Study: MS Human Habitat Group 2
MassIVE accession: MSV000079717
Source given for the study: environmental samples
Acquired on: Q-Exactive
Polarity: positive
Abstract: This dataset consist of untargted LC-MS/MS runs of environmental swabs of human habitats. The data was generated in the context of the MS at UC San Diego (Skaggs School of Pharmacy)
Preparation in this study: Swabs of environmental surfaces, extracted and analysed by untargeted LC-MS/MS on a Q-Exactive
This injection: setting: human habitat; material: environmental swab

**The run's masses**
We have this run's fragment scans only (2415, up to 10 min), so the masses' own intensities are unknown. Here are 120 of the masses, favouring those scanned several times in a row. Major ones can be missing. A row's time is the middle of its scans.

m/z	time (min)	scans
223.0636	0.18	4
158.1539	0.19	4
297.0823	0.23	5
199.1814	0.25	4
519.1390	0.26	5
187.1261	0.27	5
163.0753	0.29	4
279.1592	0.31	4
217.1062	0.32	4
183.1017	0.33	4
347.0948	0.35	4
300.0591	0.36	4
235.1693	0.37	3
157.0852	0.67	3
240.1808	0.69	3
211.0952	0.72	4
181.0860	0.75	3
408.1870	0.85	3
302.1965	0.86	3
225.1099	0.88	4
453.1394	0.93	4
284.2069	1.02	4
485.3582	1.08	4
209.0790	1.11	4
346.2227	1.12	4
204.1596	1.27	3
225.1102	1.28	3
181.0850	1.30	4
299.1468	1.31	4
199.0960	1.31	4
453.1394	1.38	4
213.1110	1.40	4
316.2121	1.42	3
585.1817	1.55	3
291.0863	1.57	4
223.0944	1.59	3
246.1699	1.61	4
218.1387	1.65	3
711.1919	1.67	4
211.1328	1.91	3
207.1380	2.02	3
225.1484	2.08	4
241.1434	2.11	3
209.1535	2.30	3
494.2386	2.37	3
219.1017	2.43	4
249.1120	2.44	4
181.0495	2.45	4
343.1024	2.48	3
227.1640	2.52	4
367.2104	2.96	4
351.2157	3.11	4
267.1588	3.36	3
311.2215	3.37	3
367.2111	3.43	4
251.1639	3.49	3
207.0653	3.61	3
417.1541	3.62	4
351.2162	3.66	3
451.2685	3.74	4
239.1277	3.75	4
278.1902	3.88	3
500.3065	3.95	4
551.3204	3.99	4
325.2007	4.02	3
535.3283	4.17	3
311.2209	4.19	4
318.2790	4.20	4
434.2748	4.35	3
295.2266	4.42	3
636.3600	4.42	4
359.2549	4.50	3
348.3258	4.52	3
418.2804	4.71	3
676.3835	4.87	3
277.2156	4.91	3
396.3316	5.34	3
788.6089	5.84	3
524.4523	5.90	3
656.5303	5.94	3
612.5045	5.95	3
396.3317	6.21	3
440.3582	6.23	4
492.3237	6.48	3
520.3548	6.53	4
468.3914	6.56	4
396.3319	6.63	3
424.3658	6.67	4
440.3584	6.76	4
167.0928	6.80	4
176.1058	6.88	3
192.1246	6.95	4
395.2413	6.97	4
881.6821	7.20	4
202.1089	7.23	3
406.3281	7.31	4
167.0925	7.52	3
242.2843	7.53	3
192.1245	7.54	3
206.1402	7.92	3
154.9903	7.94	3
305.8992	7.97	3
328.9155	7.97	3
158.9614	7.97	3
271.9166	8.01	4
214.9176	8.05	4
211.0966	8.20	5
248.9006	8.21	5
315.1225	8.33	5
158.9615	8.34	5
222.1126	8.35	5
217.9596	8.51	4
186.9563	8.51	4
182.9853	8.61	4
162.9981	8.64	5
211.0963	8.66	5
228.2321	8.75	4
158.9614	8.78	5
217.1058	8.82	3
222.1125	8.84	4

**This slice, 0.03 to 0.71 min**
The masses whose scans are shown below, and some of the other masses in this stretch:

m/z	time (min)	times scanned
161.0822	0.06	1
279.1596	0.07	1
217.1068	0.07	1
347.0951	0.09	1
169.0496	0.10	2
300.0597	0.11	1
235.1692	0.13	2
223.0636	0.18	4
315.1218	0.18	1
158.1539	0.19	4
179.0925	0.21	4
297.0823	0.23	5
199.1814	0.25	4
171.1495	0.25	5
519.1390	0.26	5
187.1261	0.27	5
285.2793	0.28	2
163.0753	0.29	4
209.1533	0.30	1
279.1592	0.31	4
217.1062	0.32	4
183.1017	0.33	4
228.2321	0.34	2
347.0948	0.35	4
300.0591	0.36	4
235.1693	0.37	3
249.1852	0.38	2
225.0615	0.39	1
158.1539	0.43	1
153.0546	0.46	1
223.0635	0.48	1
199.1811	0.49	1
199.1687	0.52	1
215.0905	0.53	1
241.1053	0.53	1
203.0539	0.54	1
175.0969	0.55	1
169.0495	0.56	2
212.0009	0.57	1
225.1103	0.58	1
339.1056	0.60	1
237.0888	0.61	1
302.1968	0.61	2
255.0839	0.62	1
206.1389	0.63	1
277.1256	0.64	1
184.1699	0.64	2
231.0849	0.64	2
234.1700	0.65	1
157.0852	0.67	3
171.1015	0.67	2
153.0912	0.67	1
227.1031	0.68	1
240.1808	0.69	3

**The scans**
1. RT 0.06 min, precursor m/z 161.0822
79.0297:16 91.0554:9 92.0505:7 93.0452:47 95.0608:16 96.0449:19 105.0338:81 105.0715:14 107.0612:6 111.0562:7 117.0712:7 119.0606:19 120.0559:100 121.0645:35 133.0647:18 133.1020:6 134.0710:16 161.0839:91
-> Mass differences fit HCN to 134.0710. Fragments with one fitting formula: 134.0710 C7H8N3+, 120.0559 C6H6N3+, 119.0606 C7H7N2+, 96.0449 C5H6NO+, 95.0608 C5H7N2+, 93.0452 C5H5N2+, 79.0297 C4H3N2+.

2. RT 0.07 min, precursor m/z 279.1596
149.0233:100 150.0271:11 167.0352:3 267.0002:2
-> Likely formula C16H22O4 ([M+H]+, ion C16H23O4+). Confidence 0.99. Likely class: Benzene and substituted derivatives.
Annotated peaks: 149.0233 C8H5O3+ (C8H18O lost)

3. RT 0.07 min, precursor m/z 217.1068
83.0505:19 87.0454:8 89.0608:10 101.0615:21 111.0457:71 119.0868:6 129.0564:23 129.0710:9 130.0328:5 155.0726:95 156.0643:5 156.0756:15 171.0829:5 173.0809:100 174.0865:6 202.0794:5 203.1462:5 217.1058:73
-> Ion formula probably C9H14N4NaO+. The call may need more than this one scan.

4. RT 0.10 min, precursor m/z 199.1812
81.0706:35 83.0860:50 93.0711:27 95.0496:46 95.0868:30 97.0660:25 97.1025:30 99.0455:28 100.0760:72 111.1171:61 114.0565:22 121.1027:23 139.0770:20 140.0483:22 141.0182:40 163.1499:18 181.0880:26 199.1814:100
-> Ion formula probably C11H23N2O+. The call may need more than this one scan.

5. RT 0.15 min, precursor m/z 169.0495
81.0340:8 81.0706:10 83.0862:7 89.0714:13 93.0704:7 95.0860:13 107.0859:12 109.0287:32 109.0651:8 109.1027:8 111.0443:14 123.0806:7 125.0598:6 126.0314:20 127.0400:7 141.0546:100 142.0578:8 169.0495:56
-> Likely formula C8H8O4 ([M+H]+, ion C8H9O4+). Confidence 0.85.
Annotated peaks: 81.0340 C5H5O+ (C3H4O3 lost); 81.0706 C6H9+ (C2O4 lost); 109.0287 C6H5O2+ (C2H4O2 lost); 111.0443 C6H7O2+ (C2H2O2 lost); 125.0598 C7H9O2+ (CO2 lost); 126.0314 C6H6O3+•; 127.0400 C6H7O3+ (C2H2O lost); 141.0546 C7H9O3+ (CO lost); 169.0495 C8H9O4+ precursor

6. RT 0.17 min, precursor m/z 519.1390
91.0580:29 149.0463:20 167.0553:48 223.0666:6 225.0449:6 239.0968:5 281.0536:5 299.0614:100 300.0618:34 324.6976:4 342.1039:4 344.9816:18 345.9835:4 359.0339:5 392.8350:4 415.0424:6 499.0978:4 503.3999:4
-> Likely siloxane background ion. Confidence 0.95.

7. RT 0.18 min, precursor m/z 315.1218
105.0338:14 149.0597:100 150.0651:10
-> [M+H]+ of C18H18O5; probably Diethylene glycol dibenzoate, O=C(OCCOCCOC(=O)c1ccccc1)c1ccccc1 or a near isomer. Confidence 0.89.
Annotated peaks: 105.0338 C7H5O+; 149.0597 C9H9O2+ (C9H10O3 lost)
Ranked candidates for C18H18O5 [M+H]+: Diethylene glycol dibenzoate, O=C(OCCOCCOC(=O)c1ccccc1)c1ccccc1 0.42; other 0.58

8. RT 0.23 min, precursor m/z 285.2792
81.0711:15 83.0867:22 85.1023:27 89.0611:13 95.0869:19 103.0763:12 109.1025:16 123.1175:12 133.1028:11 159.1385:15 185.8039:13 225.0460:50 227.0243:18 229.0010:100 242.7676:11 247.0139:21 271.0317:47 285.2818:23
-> Ion formula probably C18H37O2+. Much of the strong signal is not assigned to this ion.

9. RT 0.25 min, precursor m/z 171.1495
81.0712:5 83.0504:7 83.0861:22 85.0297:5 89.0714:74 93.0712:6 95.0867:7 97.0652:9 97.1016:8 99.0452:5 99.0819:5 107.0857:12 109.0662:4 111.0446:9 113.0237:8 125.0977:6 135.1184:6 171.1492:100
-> Likely formula C9H18N2O ([M+H]+, ion C9H19N2O+). Confidence 0.87.
Annotated peaks: 83.0861 C6H11+ (C3H8N2O lost); 89.0714 C3H9N2O+ (C6H10 lost); 97.0652 C6H9O+ (C3H10N2 lost); 97.1016 C7H13+ (C2H6N2O lost); 107.0857 C8H11+; 171.1492 C9H19N2O+ precursor
Ranked candidates for C9H18N2O [M+H]+: 3-Cyclohexyl-1,1-dimethylurea, CN(C)C(=O)NC1CCCCC1 0.24; 1-Cyclohexyl-3-ethylurea, CCNC(=O)NC1CCCCC1 0.05; other 0.71

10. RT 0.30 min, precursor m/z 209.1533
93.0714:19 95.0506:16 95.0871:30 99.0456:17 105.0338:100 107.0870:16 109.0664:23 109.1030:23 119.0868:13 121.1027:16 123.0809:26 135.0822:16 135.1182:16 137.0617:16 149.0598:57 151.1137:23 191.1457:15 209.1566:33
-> The ion is C13H21O2+. This scan alone may not settle the call.

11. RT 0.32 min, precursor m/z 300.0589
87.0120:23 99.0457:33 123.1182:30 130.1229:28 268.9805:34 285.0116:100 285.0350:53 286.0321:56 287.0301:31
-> Likely siloxane background ion. Confidence 0.95.

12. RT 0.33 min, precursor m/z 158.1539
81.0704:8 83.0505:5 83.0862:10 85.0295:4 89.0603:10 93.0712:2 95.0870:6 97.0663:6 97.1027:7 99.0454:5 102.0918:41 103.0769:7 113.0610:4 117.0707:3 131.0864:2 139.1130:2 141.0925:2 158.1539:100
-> Likely formula C9H19NO ([M+H]+, ion C9H20NO+). Confidence 0.85.
Annotated peaks: 81.0704 C6H9+; 83.0862 C6H11+ (C3H9NO lost); 102.0918 C5H12NO+ (C4H8 lost); 158.1539 C9H20NO+ precursor

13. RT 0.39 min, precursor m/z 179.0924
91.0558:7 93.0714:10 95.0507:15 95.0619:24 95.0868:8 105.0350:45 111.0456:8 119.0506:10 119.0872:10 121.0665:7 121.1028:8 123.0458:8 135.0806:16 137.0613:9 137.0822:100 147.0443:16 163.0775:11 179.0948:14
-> The ion is C8H11N4O+. This ion alone may not settle the call.

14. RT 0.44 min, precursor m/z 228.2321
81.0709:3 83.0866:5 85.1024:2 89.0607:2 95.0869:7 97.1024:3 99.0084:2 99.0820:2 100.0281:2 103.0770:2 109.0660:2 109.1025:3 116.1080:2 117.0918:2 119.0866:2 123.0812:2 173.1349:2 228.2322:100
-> Ion formula probably C14H30NO+.

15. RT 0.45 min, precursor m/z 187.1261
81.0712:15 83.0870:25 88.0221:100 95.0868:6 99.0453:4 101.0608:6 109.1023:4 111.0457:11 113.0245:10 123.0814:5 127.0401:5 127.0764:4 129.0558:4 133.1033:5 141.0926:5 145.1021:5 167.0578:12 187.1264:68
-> Likely 3-cyclohexyl-1,1-dimethylthiourea, CN(C)C(=S)NC1CCCCC1 (C9H18N2S, [M+H]+). This scan alone may not settle the call. Confidence 0.71.
Annotated peaks: 88.0221 C3H6NS+ (C6H13N lost); 109.1023 C8H13+ (CH6N2S lost); 187.1264 C9H19N2S+ precursor
Ranked candidates for C9H18N2S [M+H]+: 3-cyclohexyl-1,1-dimethylthiourea, CN(C)C(=S)NC1CCCCC1 0.71; other 0.29

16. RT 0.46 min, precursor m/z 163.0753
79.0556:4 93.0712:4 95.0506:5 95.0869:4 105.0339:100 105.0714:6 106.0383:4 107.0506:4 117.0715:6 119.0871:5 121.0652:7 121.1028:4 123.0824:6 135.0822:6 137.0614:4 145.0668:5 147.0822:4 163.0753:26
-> Likely formula C10H10O2 ([M+H]+, ion C10H11O2+). This scan alone may not settle the call. Confidence 0.93.
Annotated peaks: 105.0339 C7H5O+ (C3H6O lost); 121.0652 C8H9O+ (C2H2O lost); 163.0753 C10H11O2+ precursor
Ranked candidates for C10H10O2 [M+H]+: Benzoylacetone, CC(=O)CC(=O)c1ccccc1 0.29; Allyl benzoate, C=CCOC(=O)c1ccccc1 0.22; 3-(4-methylpent-3-en-1-ynyl)-2H-furan-5-one, CC(C)=CC#CC1=CC(=O)OC1 0.05; other 0.44

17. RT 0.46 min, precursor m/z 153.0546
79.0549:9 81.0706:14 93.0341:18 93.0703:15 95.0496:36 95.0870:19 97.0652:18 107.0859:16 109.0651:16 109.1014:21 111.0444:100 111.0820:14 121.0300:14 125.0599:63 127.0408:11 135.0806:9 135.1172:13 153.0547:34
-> Likely formula C8H8O3 ([M+H]+, ion C8H9O3+). Confidence 0.75.
Annotated peaks: 79.0549 C6H7+ (C2H2O3 lost); 81.0706 C6H9+ (C2O3 lost); 93.0341 C6H5O+ (C2H4O2 lost); 95.0496 C6H7O+ (C2H2O2 lost); 97.0652 C6H9O+ (C2O2 lost); 109.0651 C7H9O+ (CO2 lost); 111.0444 C6H7O2+ (C2H2O lost); 125.0599 C7H9O2+ (CO lost); 153.0547 C8H9O3+ precursor

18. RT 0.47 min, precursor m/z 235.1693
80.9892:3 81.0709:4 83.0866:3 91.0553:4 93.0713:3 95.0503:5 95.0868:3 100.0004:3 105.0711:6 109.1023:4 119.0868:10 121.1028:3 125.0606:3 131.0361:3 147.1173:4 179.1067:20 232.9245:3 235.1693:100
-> The ion is C15H23O2+. This scan alone may not settle the call.

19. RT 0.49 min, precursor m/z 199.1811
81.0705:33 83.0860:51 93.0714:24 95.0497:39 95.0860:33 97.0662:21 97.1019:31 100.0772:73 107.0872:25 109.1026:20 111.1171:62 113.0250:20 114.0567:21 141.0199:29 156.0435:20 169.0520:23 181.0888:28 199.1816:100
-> Ion formula probably C11H23N2O+. This ion alone may not settle the call.

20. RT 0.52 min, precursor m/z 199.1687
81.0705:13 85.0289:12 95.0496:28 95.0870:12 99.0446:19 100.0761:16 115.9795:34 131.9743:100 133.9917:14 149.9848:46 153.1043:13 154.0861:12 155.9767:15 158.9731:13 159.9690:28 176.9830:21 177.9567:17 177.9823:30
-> Ion formula probably C12H23O2+. This scan alone may not settle the call. Much of the strong signal is not assigned to this ion.

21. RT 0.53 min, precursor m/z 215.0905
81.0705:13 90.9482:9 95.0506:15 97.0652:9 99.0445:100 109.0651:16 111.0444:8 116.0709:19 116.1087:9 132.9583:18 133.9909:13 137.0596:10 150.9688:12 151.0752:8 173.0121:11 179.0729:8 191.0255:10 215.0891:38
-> Ion formula probably C10H15O5+. The call may need more than this one scan. Confidence 0.69.
Annotated peaks: 81.0705 C6H9+ (C4H6O5 lost); 97.0652 C6H9O+ (C4H6O4 lost); 99.0445 C5H7O2+ (C5H8O3 lost); 109.0651 C7H9O+ (C3H6O4 lost); 111.0444 C6H7O2+ (C4H8O3 lost); 137.0596 C8H9O2+ (C2H6O3 lost); 151.0752 C9H11O2+ (CH2O2 + H2O lost); 215.0891 C10H15O5+ precursor

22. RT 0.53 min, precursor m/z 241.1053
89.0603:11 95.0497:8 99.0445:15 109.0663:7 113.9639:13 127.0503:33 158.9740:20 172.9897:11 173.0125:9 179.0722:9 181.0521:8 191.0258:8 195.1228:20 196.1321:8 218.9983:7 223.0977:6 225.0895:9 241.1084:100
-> Fragments with one fitting formula: 99.0445 C5H7O2+, 89.0603 C4H9O2+. Possible markers: 89.0603 (polyethylene glycol unit).

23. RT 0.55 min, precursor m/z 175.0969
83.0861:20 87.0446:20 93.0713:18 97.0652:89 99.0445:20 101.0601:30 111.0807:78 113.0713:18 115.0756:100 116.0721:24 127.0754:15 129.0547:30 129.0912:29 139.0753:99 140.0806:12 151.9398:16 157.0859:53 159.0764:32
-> The ion is C8H15O4+. Confidence 1.00.
Annotated peaks: 83.0861 C6H11+ (C2H4O4 lost); 87.0446 C4H7O2+ (C4H8O2 lost); 97.0652 C6H9O+ (C2H6O3 lost); 99.0445 C5H7O2+ (C3H8O2 lost); 101.0601 C5H9O2+ (C3H6O2 lost); 111.0807 C7H11O+ (CH2O2 + H2O lost); 115.0756 C6H11O2+ (C2H4O2 lost); 127.0754 C7H11O2+ (CH4O2 lost); 129.0547 C6H9O3+ (C2H6O lost); 129.0912 C7H13O2+ (CH2O2 lost); 139.0753 C8H11O2+ (2 H2O lost); 157.0859 C8H13O3+ (H2O lost)

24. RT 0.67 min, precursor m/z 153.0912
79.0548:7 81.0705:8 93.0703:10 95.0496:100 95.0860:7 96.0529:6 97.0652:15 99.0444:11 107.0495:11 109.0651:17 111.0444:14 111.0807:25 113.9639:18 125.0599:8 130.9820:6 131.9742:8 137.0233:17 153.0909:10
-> The ion is C9H13O2+. Confidence 1.00.
Annotated peaks: 79.0548 C6H7+ (C3H6O2 lost); 81.0705 C6H9+ (C3H4O2 lost); 93.0703 C7H9+ (C2H4O2 lost); 95.0496 C6H7O+ (C3H6O lost); 95.0860 C7H11+ (C2H2O2 lost); 97.0652 C6H9O+ (C3H4O lost); 99.0444 C5H7O2+ (C4H6 lost); 107.0495 C7H7O+ (C2H6O lost); 109.0651 C7H9O+ (C2H4O lost); 111.0444 C6H7O2+ (C3H6 lost); 111.0807 C7H11O+ (C2H2O lost); 125.0599 C7H9O2+ (C2H4 lost); 153.0909 C9H13O2+ precursor

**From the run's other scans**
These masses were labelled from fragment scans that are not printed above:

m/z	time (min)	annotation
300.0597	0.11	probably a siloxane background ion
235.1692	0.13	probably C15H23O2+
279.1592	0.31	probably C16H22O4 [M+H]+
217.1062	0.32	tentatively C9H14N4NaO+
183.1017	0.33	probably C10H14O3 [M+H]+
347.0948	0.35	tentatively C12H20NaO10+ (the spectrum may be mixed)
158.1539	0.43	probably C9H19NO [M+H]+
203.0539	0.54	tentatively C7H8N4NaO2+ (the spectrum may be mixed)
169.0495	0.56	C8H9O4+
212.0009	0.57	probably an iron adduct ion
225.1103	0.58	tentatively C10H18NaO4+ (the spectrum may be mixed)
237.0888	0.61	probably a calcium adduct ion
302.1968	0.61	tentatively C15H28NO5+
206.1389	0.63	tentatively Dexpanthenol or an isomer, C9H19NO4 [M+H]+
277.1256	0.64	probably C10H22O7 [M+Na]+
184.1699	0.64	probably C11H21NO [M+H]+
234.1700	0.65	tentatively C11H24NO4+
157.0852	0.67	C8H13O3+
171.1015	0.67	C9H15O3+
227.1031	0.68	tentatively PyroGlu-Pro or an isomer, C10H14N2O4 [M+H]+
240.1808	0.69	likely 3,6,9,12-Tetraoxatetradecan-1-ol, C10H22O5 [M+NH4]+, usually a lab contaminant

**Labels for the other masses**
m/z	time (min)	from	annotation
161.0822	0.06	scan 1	no label
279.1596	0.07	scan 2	probably C16H22O4 [M+H]+
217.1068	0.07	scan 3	tentatively C9H14N4NaO+
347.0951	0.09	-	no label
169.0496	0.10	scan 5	probably C8H8O4 [M+H]+
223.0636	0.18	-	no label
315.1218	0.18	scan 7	likely Diethylene glycol dibenzoate or an isomer, C18H18O5 [M+H]+, usually a lab contaminant
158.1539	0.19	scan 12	probably C9H19NO [M+H]+
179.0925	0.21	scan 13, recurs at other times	probably C8H11N4O+ (perhaps background, or a peak's tail)
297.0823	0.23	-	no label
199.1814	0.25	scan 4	tentatively C11H23N2O+
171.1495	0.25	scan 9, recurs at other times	probably C9H18N2O [M+H]+ (perhaps background, or a peak's tail)
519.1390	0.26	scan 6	probably a siloxane background ion
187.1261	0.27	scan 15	likely 3-cyclohexyl-1,1-dimethylthiourea, C9H18N2S [M+H]+
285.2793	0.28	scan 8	tentatively C18H37O2+ (the spectrum may be mixed)
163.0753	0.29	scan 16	probably C10H10O2 [M+H]+
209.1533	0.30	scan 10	probably C13H21O2+
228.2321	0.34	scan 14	tentatively C14H30NO+
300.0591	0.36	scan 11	probably a siloxane background ion
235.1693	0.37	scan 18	probably C15H23O2+
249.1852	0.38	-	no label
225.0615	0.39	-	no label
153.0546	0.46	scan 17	probably C8H8O3 [M+H]+
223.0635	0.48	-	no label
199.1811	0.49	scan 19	tentatively C11H23N2O+
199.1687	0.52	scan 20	tentatively C12H23O2+ (the spectrum may be mixed)
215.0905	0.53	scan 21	tentatively C10H15O5+
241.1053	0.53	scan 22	no label
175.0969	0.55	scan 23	C8H15O4+
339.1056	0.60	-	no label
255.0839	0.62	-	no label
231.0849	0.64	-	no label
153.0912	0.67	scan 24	C9H13O2+